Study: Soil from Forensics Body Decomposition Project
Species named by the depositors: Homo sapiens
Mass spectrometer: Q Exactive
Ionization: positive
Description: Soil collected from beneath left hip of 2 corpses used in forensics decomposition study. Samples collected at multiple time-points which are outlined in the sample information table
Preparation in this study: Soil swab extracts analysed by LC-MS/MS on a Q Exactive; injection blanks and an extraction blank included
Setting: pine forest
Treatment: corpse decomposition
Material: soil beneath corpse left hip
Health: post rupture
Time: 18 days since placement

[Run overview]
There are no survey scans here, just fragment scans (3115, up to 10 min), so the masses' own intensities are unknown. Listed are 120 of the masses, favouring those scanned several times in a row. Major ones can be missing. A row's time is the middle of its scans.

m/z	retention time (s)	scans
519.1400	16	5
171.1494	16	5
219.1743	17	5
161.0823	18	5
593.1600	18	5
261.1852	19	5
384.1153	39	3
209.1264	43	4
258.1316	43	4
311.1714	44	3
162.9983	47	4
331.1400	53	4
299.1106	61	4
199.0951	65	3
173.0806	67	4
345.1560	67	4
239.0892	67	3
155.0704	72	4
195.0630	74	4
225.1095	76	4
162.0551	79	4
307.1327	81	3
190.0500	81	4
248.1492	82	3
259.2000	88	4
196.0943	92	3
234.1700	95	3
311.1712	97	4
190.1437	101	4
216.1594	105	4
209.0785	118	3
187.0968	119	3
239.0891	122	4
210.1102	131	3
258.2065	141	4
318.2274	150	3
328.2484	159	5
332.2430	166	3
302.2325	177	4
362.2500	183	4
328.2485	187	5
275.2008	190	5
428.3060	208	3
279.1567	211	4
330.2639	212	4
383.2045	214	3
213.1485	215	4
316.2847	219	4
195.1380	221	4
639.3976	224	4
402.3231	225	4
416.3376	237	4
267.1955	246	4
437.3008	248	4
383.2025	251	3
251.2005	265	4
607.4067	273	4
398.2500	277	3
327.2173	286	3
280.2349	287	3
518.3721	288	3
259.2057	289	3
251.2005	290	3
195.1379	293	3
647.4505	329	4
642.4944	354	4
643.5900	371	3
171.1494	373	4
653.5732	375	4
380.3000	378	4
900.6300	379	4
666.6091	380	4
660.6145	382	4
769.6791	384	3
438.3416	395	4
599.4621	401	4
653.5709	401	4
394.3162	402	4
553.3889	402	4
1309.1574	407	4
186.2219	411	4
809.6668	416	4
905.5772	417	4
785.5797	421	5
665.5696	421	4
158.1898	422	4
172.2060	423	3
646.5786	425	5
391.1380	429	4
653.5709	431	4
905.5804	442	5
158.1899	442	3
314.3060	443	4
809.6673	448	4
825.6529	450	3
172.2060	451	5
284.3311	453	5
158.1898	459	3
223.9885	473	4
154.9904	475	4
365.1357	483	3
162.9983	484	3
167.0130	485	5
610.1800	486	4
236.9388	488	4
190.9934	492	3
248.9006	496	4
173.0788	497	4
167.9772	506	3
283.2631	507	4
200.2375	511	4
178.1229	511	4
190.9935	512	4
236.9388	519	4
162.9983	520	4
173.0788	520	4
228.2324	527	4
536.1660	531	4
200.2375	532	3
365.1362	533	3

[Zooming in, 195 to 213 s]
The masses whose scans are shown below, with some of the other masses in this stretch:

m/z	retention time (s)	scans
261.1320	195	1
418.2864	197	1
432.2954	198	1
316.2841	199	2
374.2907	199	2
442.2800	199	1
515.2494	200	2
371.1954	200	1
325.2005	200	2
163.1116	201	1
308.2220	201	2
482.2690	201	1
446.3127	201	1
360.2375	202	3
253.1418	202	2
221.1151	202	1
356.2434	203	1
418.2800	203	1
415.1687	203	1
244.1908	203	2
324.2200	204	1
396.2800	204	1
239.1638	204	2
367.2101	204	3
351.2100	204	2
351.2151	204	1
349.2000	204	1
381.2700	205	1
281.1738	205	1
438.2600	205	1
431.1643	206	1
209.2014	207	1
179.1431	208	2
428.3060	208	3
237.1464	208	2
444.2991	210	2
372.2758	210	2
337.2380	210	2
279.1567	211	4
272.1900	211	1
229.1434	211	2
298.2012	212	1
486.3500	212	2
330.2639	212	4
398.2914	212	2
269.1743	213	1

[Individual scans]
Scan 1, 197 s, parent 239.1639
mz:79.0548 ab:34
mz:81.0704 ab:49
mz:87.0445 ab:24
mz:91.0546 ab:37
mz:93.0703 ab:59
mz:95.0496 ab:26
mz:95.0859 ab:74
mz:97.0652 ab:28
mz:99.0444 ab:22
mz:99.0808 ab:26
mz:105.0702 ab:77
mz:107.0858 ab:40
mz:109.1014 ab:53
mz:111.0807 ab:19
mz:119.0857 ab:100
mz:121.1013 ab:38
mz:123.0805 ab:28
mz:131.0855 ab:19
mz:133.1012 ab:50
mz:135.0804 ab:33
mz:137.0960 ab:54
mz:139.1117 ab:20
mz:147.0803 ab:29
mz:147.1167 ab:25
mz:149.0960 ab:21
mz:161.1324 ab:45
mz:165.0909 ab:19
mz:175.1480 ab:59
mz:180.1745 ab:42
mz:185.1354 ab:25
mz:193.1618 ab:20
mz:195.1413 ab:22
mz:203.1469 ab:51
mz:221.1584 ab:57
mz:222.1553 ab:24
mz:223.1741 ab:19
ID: Composition C14H23O3+; not identified further.
Assigned peaks:
- 79.0548 C6H7+ loss of C8H16O3
- 81.0704 C6H9+ loss of C8H14O3
- 87.0445 C4H7O2+ loss of C10H16O
- 91.0546 C7H7+ loss of C7H16O3
- 93.0703 C7H9+ loss of C7H14O3
- 95.0496 C6H7O+ loss of C8H16O2
- 95.0859 C7H11+ loss of C7H12O3
- 97.0652 C6H9O+ loss of C8H14O2
- 99.0444 C5H7O2+ loss of C9H16O
- 99.0808 C6H11O+ loss of C8H12O2
- 105.0702 C8H9+ loss of C6H14O3
- 107.0858 C8H11+ loss of C6H12O3
- 109.1014 C8H13+ loss of C6H10O3
- 111.0807 C7H11O+ loss of C7H12O2
- 119.0857 C9H11+ loss of C5H12O3
- 123.0805 C8H11O+ loss of C6H12O2
- 131.0855 C10H11+
- 135.0804 C9H11O+ loss of C5H12O2
- 137.0960 C9H13O+ loss of C5H10O2
- 139.1117 C9H15O+ loss of C5H8O2
- 147.1167 C11H15+ loss of C3H8O3
- 149.0960 C10H13O+ loss of C4H10O2
- 161.1324 C12H17+ loss of C2H6O3
- 165.0909 C10H13O2+ loss of C4H10O
- 175.1480 C13H19+ loss of CH2O2 + H2O

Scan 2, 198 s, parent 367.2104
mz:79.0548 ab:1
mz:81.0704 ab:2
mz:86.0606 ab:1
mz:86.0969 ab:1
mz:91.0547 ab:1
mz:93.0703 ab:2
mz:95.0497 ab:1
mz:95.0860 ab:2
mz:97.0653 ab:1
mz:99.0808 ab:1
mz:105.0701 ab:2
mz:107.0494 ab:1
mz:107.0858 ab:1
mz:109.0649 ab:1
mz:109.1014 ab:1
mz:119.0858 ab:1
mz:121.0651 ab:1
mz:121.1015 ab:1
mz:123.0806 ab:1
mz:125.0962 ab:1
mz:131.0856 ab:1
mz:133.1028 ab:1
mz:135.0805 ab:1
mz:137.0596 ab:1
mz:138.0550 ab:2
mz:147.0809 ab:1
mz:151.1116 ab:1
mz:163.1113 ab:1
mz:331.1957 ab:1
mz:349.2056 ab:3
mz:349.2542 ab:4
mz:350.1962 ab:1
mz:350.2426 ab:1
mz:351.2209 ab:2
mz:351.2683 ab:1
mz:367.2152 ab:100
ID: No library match. No confident formula. Small ions: 138.0550 C7H8NO2+, 135.0805 C9H11O+, 131.0856 C10H11+, 123.0806 C8H11O+, 121.0651 C8H9O+, 119.0858 C9H11+, 109.1014 C8H13+, 109.0649 C7H9O+, 107.0858 C8H11+, 107.0494 C7H7O+, 105.0701 C8H9+, 99.0808 C6H11O+, 97.0653 C6H9O+, 95.0860 C7H11+, 95.0497 C6H7O+, 93.0703 C7H9+, 91.0547 C7H7+, 86.0969 C5H12N+, 86.0606 C4H8NO+, 81.0704 C6H9+, 79.0548 C6H7+. Commonly read as 91.0547 (benzyl or tropylium), 86.0969 (leucine or isoleucine immonium), though other structures fit.

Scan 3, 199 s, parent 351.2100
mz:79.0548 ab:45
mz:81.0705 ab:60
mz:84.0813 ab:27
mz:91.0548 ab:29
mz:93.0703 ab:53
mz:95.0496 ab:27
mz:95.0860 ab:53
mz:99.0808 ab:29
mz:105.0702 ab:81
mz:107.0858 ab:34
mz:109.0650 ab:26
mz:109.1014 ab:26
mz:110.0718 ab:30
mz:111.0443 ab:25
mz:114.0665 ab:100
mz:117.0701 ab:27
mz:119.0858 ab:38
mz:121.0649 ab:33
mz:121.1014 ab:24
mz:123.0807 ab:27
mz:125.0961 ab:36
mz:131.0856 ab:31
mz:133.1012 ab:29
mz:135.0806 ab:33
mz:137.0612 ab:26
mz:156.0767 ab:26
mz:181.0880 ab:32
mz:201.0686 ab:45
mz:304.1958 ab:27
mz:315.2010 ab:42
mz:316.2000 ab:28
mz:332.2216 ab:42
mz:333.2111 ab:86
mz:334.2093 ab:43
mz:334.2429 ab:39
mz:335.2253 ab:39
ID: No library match. No confident formula. Small ions: 156.0767 C6H10N3O2+, 135.0806 C9H11O+, 131.0856 C10H11+, 123.0807 C8H11O+, 121.0649 C8H9O+, 119.0858 C9H11+, 117.0701 C9H9+, 114.0665 C4H8N3O+, 111.0443 C6H7O2+, 109.1014 C8H13+, 109.0650 C7H9O+, 107.0858 C8H11+, 105.0702 C8H9+, 99.0808 C6H11O+, 95.0860 C7H11+, 95.0496 C6H7O+, 93.0703 C7H9+, 91.0548 C7H7+, 84.0813 C5H10N+, 81.0705 C6H9+, 79.0548 C6H7+. Commonly read as 91.0548 (benzyl or tropylium), 84.0813 (lysine or pipecolate immonium), though other structures fit.

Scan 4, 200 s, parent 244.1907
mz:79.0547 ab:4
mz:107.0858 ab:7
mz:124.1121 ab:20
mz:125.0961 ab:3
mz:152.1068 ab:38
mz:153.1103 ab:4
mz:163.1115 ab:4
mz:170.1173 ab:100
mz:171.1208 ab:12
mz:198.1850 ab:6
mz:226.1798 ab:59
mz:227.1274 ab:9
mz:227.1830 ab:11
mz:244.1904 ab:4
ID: C13H26NO3+; most likely C13H25NO3 as [M+H]+. No structure assigned.
Assigned peaks:
- 107.0858 C8H11+
- 124.1121 C8H14N+ loss of C5H12O3
- 170.1173 C9H16NO2+ loss of C4H10O
- 198.1850 C12H24NO+ loss of CH2O2
- 226.1798 C13H24NO2+ loss of H2O
- 244.1904 C13H26NO3+ (precursor)
Possible structures for C13H25NO3 [M+H]+ (probability):
- CC(C)CNC(=O)CCCCCCCC(=O)O (in silico) 15%
- 9-(butylamino)-9-oxononanoic acid, CCCCNC(=O)CCCCCCCC(=O)O 12%
- CCC(C)NC(=O)CCCCCCCC(=O)O (in silico) 3%
- something else 70%

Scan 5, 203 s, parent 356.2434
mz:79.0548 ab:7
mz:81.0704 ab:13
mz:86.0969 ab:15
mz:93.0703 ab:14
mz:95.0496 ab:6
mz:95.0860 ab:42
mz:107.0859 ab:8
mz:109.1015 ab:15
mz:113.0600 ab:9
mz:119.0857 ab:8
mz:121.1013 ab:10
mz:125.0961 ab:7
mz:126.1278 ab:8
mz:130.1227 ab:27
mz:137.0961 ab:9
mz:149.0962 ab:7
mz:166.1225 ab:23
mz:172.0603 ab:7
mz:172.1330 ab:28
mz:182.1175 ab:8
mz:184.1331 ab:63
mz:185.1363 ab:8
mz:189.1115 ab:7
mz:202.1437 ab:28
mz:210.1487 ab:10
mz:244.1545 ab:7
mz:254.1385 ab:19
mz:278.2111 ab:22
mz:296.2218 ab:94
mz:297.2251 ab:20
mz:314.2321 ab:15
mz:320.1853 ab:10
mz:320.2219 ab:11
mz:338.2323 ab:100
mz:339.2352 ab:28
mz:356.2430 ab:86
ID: Composition C19H34NO5+; not identified further.
Assigned peaks:
- 79.0548 C6H7+
- 81.0704 C6H9+
- 86.0969 C5H12N+
- 93.0703 C7H9+
- 95.0496 C6H7O+
- 95.0860 C7H11+
- 107.0859 C8H11+
- 109.1015 C8H13+
- 113.0600 C6H9O2+
- 119.0857 C9H11+
- 126.1278 C8H16N+
- 130.1227 C7H16NO+
- 137.0961 C9H13O+
- 149.0962 C10H13O+
- 166.1225 C10H16NO+ loss of C9H18O4
- 172.0603 C7H10NO4+ loss of C12H24O
- 172.1330 C9H18NO2+ loss of C10H16O3
- 182.1175 C10H16NO2+ loss of C9H18O3
- 184.1331 C10H18NO2+ loss of C9H16O3
- 189.1115 C9H17O4+ loss of C10H17NO
- 202.1437 C10H20NO3+ loss of C9H14O2
- 210.1487 C12H20NO2+ loss of C7H14O3
- 244.1545 C12H22NO4+ loss of C7H12O
- 254.1385 C13H20NO4+ loss of C6H14O
- 278.2111 C17H28NO2+ loss of C2H6O3
- 296.2218 C17H30NO3+ loss of C2H4O2
- 314.2321 C17H32NO4+ loss of C2H2O
- 320.2219 C19H30NO3+ loss of 2 H2O
- 338.2323 C19H32NO4+ loss of H2O
- 356.2430 C19H34NO5+ (precursor)

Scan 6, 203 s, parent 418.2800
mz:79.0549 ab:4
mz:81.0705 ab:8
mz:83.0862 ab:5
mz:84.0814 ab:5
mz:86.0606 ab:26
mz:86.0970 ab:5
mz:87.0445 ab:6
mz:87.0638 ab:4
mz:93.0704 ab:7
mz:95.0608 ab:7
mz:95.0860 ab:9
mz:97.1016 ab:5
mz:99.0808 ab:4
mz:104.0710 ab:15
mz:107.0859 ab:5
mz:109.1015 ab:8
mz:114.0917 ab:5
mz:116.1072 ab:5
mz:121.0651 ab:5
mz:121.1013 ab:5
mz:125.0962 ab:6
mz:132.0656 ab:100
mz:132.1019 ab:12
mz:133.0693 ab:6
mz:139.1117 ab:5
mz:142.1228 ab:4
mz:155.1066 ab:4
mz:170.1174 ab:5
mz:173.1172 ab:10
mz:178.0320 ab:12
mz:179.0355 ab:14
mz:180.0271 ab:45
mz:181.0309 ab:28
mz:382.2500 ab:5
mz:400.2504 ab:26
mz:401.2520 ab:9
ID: C21H40NO7+; most likely C21H39NO7 as [M+H]+. No structure assigned.
Assigned peaks:
- 79.0549 C6H7+
- 81.0705 C6H9+
- 83.0862 C6H11+
- 84.0814 C5H10N+
- 86.0606 C4H8NO+
- 86.0970 C5H12N+
- 87.0445 C4H7O2+
- 93.0704 C7H9+
- 95.0860 C7H11+
- 97.1016 C7H13+
- 99.0808 C6H11O+
- 104.0710 C4H10NO2+
- 107.0859 C8H11+
- 109.1015 C8H13+
- 114.0917 C6H12NO+
- 116.1072 C6H14NO+
- 121.0651 C8H9O+
- 132.0656 C5H10NO3+
- 132.1019 C6H14NO2+
- 139.1117 C9H15O+
- 142.1228 C8H16NO+
- 155.1066 C9H15O2+
- 170.1174 C9H16NO2+
- 173.1172 C9H17O3+

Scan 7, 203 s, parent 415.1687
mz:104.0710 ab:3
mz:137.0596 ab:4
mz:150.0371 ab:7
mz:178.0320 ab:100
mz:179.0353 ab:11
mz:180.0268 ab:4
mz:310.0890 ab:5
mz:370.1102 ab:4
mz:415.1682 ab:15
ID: Putatively Diltiazem (C22H26N2O4S, [M+H]+): C(CN1C(=O)C(OC(C)=O)C(c2ccc(OC)cc2)Sc2ccccc21)N(C)C. Compound class: Organoheterocyclic compounds > Benzothiazepines.
Assigned peaks:
- 137.0596 C8H9O2+
- 150.0371 C8H8NS+
- 178.0320 C9H8NOS+
- 310.0890 C18H16NO2S+ loss of C4H11NO2
- 370.1102 C20H20NO4S+ loss of C2H7N
- 415.1682 C22H27N2O4S+ (precursor)

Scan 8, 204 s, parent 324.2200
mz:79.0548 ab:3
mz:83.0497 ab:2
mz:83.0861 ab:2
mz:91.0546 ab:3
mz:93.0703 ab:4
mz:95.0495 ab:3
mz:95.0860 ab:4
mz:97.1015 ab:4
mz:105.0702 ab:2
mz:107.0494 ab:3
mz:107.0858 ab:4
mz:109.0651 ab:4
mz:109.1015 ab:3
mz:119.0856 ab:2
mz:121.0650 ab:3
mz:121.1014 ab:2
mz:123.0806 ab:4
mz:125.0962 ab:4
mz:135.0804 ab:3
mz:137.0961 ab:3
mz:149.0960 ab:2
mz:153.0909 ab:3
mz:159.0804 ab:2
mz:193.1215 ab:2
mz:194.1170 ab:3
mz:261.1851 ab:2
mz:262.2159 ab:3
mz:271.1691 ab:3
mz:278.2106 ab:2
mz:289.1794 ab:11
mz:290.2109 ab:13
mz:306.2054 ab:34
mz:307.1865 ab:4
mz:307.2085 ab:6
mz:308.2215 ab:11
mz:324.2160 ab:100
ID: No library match. No confident formula. Small ions: 123.0806 C8H11O+, 121.0650 C8H9O+, 119.0856 C9H11+, 109.1015 C8H13+, 109.0651 C7H9O+, 107.0858 C8H11+, 107.0494 C7H7O+, 105.0702 C8H9+, 97.1015 C7H13+, 95.0860 C7H11+, 95.0495 C6H7O+, 93.0703 C7H9+, 91.0546 C7H7+, 83.0861 C6H11+, 83.0497 C5H7O+, 79.0548 C6H7+.

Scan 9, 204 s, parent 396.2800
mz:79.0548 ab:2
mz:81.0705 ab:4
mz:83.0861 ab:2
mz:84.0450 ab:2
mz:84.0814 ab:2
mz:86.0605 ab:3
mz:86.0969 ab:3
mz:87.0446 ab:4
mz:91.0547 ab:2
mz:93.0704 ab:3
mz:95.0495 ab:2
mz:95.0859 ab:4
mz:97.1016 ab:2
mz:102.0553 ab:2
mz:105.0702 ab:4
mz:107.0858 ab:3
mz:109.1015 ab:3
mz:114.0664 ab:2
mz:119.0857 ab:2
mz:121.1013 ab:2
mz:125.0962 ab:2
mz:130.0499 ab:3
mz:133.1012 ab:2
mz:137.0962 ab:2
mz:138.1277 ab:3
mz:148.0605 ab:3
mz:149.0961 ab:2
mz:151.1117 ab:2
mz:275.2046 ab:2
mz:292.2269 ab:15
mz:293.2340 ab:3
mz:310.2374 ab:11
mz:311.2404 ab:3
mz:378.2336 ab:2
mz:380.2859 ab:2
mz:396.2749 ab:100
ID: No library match. No confident formula. Small ions: 151.1117 C10H15O+, 149.0961 C10H13O+, 138.1277 C9H16N+, 137.0962 C9H13O+, 130.0499 C5H8NO3+, 119.0857 C9H11+, 114.0664 C4H8N3O+, 109.1015 C8H13+, 107.0858 C8H11+, 105.0702 C8H9+, 102.0553 C4H8NO2+, 97.1016 C7H13+, 95.0859 C7H11+, 95.0495 C6H7O+, 93.0704 C7H9+, 91.0547 C7H7+, 87.0446 C4H7O2+, 86.0969 C5H12N+, 86.0605 C4H8NO+, 84.0814 C5H10N+, 84.0450 C4H6NO+, 83.0861 C6H11+, 81.0705 C6H9+, 79.0548 C6H7+. Commonly read as 86.0969 (leucine or isoleucine immonium), 84.0814 (lysine or pipecolate immonium), though other structures fit.

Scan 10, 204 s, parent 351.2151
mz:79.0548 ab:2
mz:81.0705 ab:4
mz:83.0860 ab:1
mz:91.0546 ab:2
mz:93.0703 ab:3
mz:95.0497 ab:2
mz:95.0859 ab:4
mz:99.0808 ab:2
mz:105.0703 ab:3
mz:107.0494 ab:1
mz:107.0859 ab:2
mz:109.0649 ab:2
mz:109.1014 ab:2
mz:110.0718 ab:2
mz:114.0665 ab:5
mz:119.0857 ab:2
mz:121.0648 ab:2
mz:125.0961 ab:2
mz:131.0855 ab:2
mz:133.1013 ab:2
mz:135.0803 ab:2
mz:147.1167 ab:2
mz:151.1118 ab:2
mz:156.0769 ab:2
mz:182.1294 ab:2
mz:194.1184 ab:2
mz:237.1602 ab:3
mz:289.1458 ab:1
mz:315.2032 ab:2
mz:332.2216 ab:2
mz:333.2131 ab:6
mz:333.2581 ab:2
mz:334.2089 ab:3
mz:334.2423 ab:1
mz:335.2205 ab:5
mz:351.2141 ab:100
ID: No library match. No confident formula. Small ions: 156.0769 C6H10N3O2+, 151.1118 C10H15O+, 147.1167 C11H15+, 131.0855 C10H11+, 121.0648 C8H9O+, 119.0857 C9H11+, 114.0665 C4H8N3O+, 110.0718 C5H8N3+, 109.1014 C8H13+, 109.0649 C7H9O+, 107.0859 C8H11+, 107.0494 C7H7O+, 105.0703 C8H9+, 99.0808 C6H11O+, 95.0859 C7H11+, 95.0497 C6H7O+, 93.0703 C7H9+, 91.0546 C7H7+, 83.0860 C6H11+, 81.0705 C6H9+, 79.0548 C6H7+. Commonly read as 110.0718 (histidine immonium), 91.0546 (benzyl or tropylium), though other structures fit.

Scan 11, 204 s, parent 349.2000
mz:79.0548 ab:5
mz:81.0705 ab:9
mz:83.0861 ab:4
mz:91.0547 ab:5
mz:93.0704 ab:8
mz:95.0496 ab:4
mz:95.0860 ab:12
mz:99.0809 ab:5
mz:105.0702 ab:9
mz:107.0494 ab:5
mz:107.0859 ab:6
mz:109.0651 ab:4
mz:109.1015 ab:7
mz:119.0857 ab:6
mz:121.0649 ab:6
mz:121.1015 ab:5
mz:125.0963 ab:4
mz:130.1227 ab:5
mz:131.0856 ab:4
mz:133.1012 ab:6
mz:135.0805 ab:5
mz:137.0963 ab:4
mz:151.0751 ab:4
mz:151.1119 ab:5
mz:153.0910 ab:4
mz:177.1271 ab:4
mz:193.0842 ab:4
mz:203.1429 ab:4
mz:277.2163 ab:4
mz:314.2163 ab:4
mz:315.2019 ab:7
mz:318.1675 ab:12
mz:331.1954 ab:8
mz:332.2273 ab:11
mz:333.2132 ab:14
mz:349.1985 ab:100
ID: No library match. No confident formula. Mass differences fit C6H10O4 to 203.1429. Small ions: 151.1119 C10H15O+, 137.0963 C9H13O+, 135.0805 C9H11O+, 131.0856 C10H11+, 130.1227 C7H16NO+, 121.0649 C8H9O+, 119.0857 C9H11+, 109.1015 C8H13+, 109.0651 C7H9O+, 107.0859 C8H11+, 107.0494 C7H7O+, 105.0702 C8H9+, 99.0809 C6H11O+, 95.0860 C7H11+, 95.0496 C6H7O+, 93.0704 C7H9+, 91.0547 C7H7+, 83.0861 C6H11+, 81.0705 C6H9+, 79.0548 C6H7+. Commonly read as 91.0547 (benzyl or tropylium), though other structures fit.

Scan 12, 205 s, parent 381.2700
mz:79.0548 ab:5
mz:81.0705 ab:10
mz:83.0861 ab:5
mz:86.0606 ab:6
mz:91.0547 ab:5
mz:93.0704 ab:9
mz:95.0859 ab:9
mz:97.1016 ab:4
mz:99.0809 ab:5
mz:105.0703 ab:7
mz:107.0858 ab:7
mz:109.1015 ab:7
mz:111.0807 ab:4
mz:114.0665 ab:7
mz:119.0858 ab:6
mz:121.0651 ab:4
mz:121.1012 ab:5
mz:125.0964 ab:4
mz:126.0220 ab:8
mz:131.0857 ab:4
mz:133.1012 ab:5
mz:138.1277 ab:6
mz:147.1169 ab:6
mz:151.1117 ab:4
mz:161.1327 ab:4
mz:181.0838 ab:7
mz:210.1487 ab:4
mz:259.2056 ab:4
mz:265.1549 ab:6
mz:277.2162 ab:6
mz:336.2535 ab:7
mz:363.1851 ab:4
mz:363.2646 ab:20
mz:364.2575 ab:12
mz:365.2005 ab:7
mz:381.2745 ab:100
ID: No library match. No confident formula. Small ions: 161.1327 C12H17+, 147.1169 C11H15+, 138.1277 C9H16N+, 131.0857 C10H11+, 121.0651 C8H9O+, 119.0858 C9H11+, 114.0665 C4H8N3O+, 111.0807 C7H11O+, 109.1015 C8H13+, 107.0858 C8H11+, 105.0703 C8H9+, 99.0809 C6H11O+, 97.1016 C7H13+, 95.0859 C7H11+, 93.0704 C7H9+, 91.0547 C7H7+, 86.0606 C4H8NO+, 83.0861 C6H11+, 81.0705 C6H9+, 79.0548 C6H7+. Commonly read as 91.0547 (benzyl or tropylium), though other structures fit.

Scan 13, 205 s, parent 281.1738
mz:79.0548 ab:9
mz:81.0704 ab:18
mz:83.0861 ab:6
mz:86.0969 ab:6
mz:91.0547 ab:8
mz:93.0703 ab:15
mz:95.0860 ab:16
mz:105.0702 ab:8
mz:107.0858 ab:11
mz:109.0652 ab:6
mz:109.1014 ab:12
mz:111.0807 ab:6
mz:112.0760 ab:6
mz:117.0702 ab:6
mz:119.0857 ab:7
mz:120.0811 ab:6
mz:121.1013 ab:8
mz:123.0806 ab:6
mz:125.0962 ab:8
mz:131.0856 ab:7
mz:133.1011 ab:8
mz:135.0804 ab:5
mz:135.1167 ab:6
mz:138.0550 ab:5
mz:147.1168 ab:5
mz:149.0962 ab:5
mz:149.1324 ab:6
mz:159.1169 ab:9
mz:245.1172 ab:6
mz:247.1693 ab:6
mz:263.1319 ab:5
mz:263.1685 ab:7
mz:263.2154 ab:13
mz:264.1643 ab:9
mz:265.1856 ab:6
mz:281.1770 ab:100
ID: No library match. No confident formula. Mass differences fit C5H8O4 to 149.1324. Small ions: 159.1169 C12H15+, 149.1324 C11H17+, 149.0962 C10H13O+, 147.1168 C11H15+, 135.0804 C9H11O+, 131.0856 C10H11+, 123.0806 C8H11O+, 120.0811 C8H10N+, 119.0857 C9H11+, 117.0702 C9H9+, 111.0807 C7H11O+, 109.1014 C8H13+, 109.0652 C7H9O+, 107.0858 C8H11+, 105.0702 C8H9+, 95.0860 C7H11+, 93.0703 C7H9+, 91.0547 C7H7+, 86.0969 C5H12N+, 83.0861 C6H11+, 81.0704 C6H9+, 79.0548 C6H7+. Commonly read as 120.0811 (phenylalanine immonium), 91.0547 (benzyl or tropylium), 86.0969 (leucine or isoleucine immonium), though other structures fit.

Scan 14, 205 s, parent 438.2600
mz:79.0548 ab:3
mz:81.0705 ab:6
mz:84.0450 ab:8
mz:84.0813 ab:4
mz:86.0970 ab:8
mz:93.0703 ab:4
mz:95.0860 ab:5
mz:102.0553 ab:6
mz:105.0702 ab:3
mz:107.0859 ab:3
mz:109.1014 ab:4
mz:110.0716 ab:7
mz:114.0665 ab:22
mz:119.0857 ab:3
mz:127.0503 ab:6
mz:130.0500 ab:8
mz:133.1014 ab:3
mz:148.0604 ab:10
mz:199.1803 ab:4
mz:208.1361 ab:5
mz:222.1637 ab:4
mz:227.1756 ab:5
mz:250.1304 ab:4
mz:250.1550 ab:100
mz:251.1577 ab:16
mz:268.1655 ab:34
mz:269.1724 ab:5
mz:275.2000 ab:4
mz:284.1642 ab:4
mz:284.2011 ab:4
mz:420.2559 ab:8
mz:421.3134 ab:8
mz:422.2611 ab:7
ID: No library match. Tentative formulas, best first: C22H36N3O6+, score 0.13. Small ions: 130.0500 C5H8NO3+, 127.0503 C5H7N2O2+, 114.0665 C4H8N3O+, 110.0716 C5H8N3+, 102.0553 C4H8NO2+, 86.0970 C5H12N+, 84.0450 C4H6NO+, 81.0705 C6H9+.

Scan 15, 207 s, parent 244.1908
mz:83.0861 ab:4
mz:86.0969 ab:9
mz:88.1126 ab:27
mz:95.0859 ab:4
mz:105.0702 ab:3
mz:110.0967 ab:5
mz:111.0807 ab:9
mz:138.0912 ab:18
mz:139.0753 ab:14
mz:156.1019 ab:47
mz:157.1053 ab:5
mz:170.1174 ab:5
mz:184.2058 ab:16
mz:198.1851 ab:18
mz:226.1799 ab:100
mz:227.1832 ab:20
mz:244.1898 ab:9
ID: C13H26NO3+; most likely C13H25NO3 as [M+H]+. No structure assigned. Likely class: Fatty Acyls.
Assigned peaks:
- 86.0969 C5H12N+ loss of C8H14O3
- 88.1126 C5H14N+ loss of C8H12O3
- 95.0859 C7H11+ loss of C6H15NO3
- 110.0967 C7H12N+ loss of C6H14O3
- 111.0807 C7H11O+ loss of C6H15NO2
- 156.1019 C8H14NO2+ loss of C5H12O
- 170.1174 C9H16NO2+ loss of C4H10O
- 198.1851 C12H24NO+ loss of CH2O2
- 226.1799 C13H24NO2+ loss of H2O
- 244.1898 C13H26NO3+ (precursor)
Possible structures for C13H25NO3 [M+H]+ (probability):
- CCC(C)CNC(=O)CCCCCCC(=O)O (in silico) 19%
- 8-oxo-8-(pentylamino)octanoic acid, CCCCCNC(=O)CCCCCCC(=O)O 13%
- something else 68%

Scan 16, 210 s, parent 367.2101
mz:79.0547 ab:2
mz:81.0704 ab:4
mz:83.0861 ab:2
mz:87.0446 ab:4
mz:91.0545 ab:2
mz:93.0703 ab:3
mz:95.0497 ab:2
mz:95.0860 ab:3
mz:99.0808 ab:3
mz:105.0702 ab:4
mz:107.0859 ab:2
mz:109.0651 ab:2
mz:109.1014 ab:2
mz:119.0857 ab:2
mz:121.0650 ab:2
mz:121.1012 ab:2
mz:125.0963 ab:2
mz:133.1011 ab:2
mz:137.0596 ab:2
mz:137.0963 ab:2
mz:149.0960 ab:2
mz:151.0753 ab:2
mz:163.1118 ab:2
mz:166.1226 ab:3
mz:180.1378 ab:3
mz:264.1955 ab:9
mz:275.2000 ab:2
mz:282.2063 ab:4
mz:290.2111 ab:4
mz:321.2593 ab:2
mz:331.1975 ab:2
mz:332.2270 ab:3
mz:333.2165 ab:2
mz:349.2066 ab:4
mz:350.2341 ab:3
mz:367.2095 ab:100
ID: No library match. No confident formula. Small ions: 163.1118 C11H15O+, 137.0963 C9H13O+, 121.0650 C8H9O+, 119.0857 C9H11+, 109.1014 C8H13+, 109.0651 C7H9O+, 107.0859 C8H11+, 105.0702 C8H9+, 99.0808 C6H11O+, 95.0860 C7H11+, 95.0497 C6H7O+, 93.0703 C7H9+, 91.0545 C7H7+, 87.0446 C4H7O2+, 83.0861 C6H11+, 81.0704 C6H9+, 79.0547 C6H7+. Commonly read as 91.0545 (benzyl or tropylium), though other structures fit.

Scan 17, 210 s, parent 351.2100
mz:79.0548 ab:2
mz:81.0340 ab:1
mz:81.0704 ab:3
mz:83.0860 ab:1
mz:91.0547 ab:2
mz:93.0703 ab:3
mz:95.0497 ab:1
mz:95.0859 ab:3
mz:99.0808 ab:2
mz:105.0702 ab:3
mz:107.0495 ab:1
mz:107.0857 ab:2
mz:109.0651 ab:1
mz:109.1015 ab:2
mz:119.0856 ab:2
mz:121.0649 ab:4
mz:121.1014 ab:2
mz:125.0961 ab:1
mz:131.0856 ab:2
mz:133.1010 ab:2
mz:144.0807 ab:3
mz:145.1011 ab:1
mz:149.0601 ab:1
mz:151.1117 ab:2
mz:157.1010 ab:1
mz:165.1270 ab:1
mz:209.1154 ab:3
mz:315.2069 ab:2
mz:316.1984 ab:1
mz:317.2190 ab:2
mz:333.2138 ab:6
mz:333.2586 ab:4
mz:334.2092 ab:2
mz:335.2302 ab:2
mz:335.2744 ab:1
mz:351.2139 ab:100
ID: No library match. No confident formula. Small ions: 157.1010 C12H13+, 145.1011 C11H13+, 144.0807 C10H10N+, 131.0856 C10H11+, 121.0649 C8H9O+, 119.0856 C9H11+, 109.1015 C8H13+, 109.0651 C7H9O+, 107.0857 C8H11+, 107.0495 C7H7O+, 105.0702 C8H9+, 99.0808 C6H11O+, 95.0859 C7H11+, 95.0497 C6H7O+, 93.0703 C7H9+, 91.0547 C7H7+, 83.0860 C6H11+, 81.0704 C6H9+, 81.0340 C5H5O+, 79.0548 C6H7+. Commonly read as 91.0547 (benzyl or tropylium), though other structures fit.

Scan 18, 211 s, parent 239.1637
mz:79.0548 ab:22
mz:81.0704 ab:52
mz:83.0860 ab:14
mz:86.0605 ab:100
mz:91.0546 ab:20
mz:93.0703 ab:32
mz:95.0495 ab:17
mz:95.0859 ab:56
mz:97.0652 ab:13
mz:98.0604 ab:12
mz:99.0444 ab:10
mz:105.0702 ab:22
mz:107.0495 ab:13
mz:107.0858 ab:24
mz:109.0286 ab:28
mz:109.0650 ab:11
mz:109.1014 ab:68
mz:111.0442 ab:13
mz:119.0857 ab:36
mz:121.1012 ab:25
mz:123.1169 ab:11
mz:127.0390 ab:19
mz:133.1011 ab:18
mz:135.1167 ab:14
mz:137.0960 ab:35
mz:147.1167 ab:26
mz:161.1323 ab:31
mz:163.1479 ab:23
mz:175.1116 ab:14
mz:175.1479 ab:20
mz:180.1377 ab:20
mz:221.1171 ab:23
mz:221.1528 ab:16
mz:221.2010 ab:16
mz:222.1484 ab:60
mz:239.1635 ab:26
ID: Best ion formula, uncertain: C14H23O3+.
Assigned peaks:
- 79.0548 C6H7+ loss of C8H16O3
- 81.0704 C6H9+ loss of C8H14O3
- 83.0860 C6H11+ loss of C8H12O3
- 91.0546 C7H7+ loss of C7H16O3
- 93.0703 C7H9+ loss of C7H14O3
- 95.0495 C6H7O+ loss of C8H16O2
- 95.0859 C7H11+ loss of C7H12O3
- 97.0652 C6H9O+ loss of C8H14O2
- 99.0444 C5H7O2+ loss of C9H16O
- 105.0702 C8H9+ loss of C6H14O3
- 107.0495 C7H7O+ loss of C7H16O2
- 107.0858 C8H11+ loss of C6H12O3
- 109.0286 C6H5O2+ loss of C8H18O
- 109.0650 C7H9O+ loss of C7H14O2
- 109.1014 C8H13+ loss of C6H10O3
- 111.0442 C6H7O2+ loss of C8H16O
- 119.0857 C9H11+ loss of C5H12O3
- 123.1169 C9H15+ loss of C5H8O3
- 127.0390 C6H7O3+ loss of C8H16
- 137.0960 C9H13O+ loss of C5H10O2
- 147.1167 C11H15+ loss of C3H8O3
- 161.1323 C12H17+ loss of C2H6O3
- 163.1479 C12H19+ loss of C2H4O3
- 175.1116 C12H15O+
- 175.1479 C13H19+ loss of CH2O2 + H2O
- 239.1635 C14H23O3+ (precursor)

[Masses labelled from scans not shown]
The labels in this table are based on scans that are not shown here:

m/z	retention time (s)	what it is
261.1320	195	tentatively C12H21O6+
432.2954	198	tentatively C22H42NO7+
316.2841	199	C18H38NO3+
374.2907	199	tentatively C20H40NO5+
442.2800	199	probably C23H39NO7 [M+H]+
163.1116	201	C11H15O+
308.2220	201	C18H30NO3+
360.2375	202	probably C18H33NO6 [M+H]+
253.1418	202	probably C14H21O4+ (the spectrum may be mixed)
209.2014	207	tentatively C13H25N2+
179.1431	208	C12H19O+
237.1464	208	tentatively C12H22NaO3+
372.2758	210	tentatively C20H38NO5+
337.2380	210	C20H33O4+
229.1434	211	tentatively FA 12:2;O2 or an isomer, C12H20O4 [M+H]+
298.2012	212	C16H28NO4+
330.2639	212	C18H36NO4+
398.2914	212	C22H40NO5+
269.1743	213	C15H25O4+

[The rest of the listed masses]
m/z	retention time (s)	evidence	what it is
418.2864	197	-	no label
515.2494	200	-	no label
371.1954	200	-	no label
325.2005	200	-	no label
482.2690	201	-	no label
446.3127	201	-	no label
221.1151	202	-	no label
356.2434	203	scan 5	C19H34NO5+
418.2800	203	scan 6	probably C21H39NO7 [M+H]+
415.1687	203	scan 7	putatively Diltiazem, C22H26N2O4S [M+H]+
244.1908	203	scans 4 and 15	probably C13H25NO3 [M+H]+
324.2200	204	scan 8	no label
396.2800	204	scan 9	no label
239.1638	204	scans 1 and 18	C14H23O3+
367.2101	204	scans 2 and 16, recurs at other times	no label (perhaps background, or a peak's tail)
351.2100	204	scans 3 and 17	no label
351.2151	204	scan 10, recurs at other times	no label (perhaps background, or a peak's tail)
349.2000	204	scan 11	no label
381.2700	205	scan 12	no label
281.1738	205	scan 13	no label
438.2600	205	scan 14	no label
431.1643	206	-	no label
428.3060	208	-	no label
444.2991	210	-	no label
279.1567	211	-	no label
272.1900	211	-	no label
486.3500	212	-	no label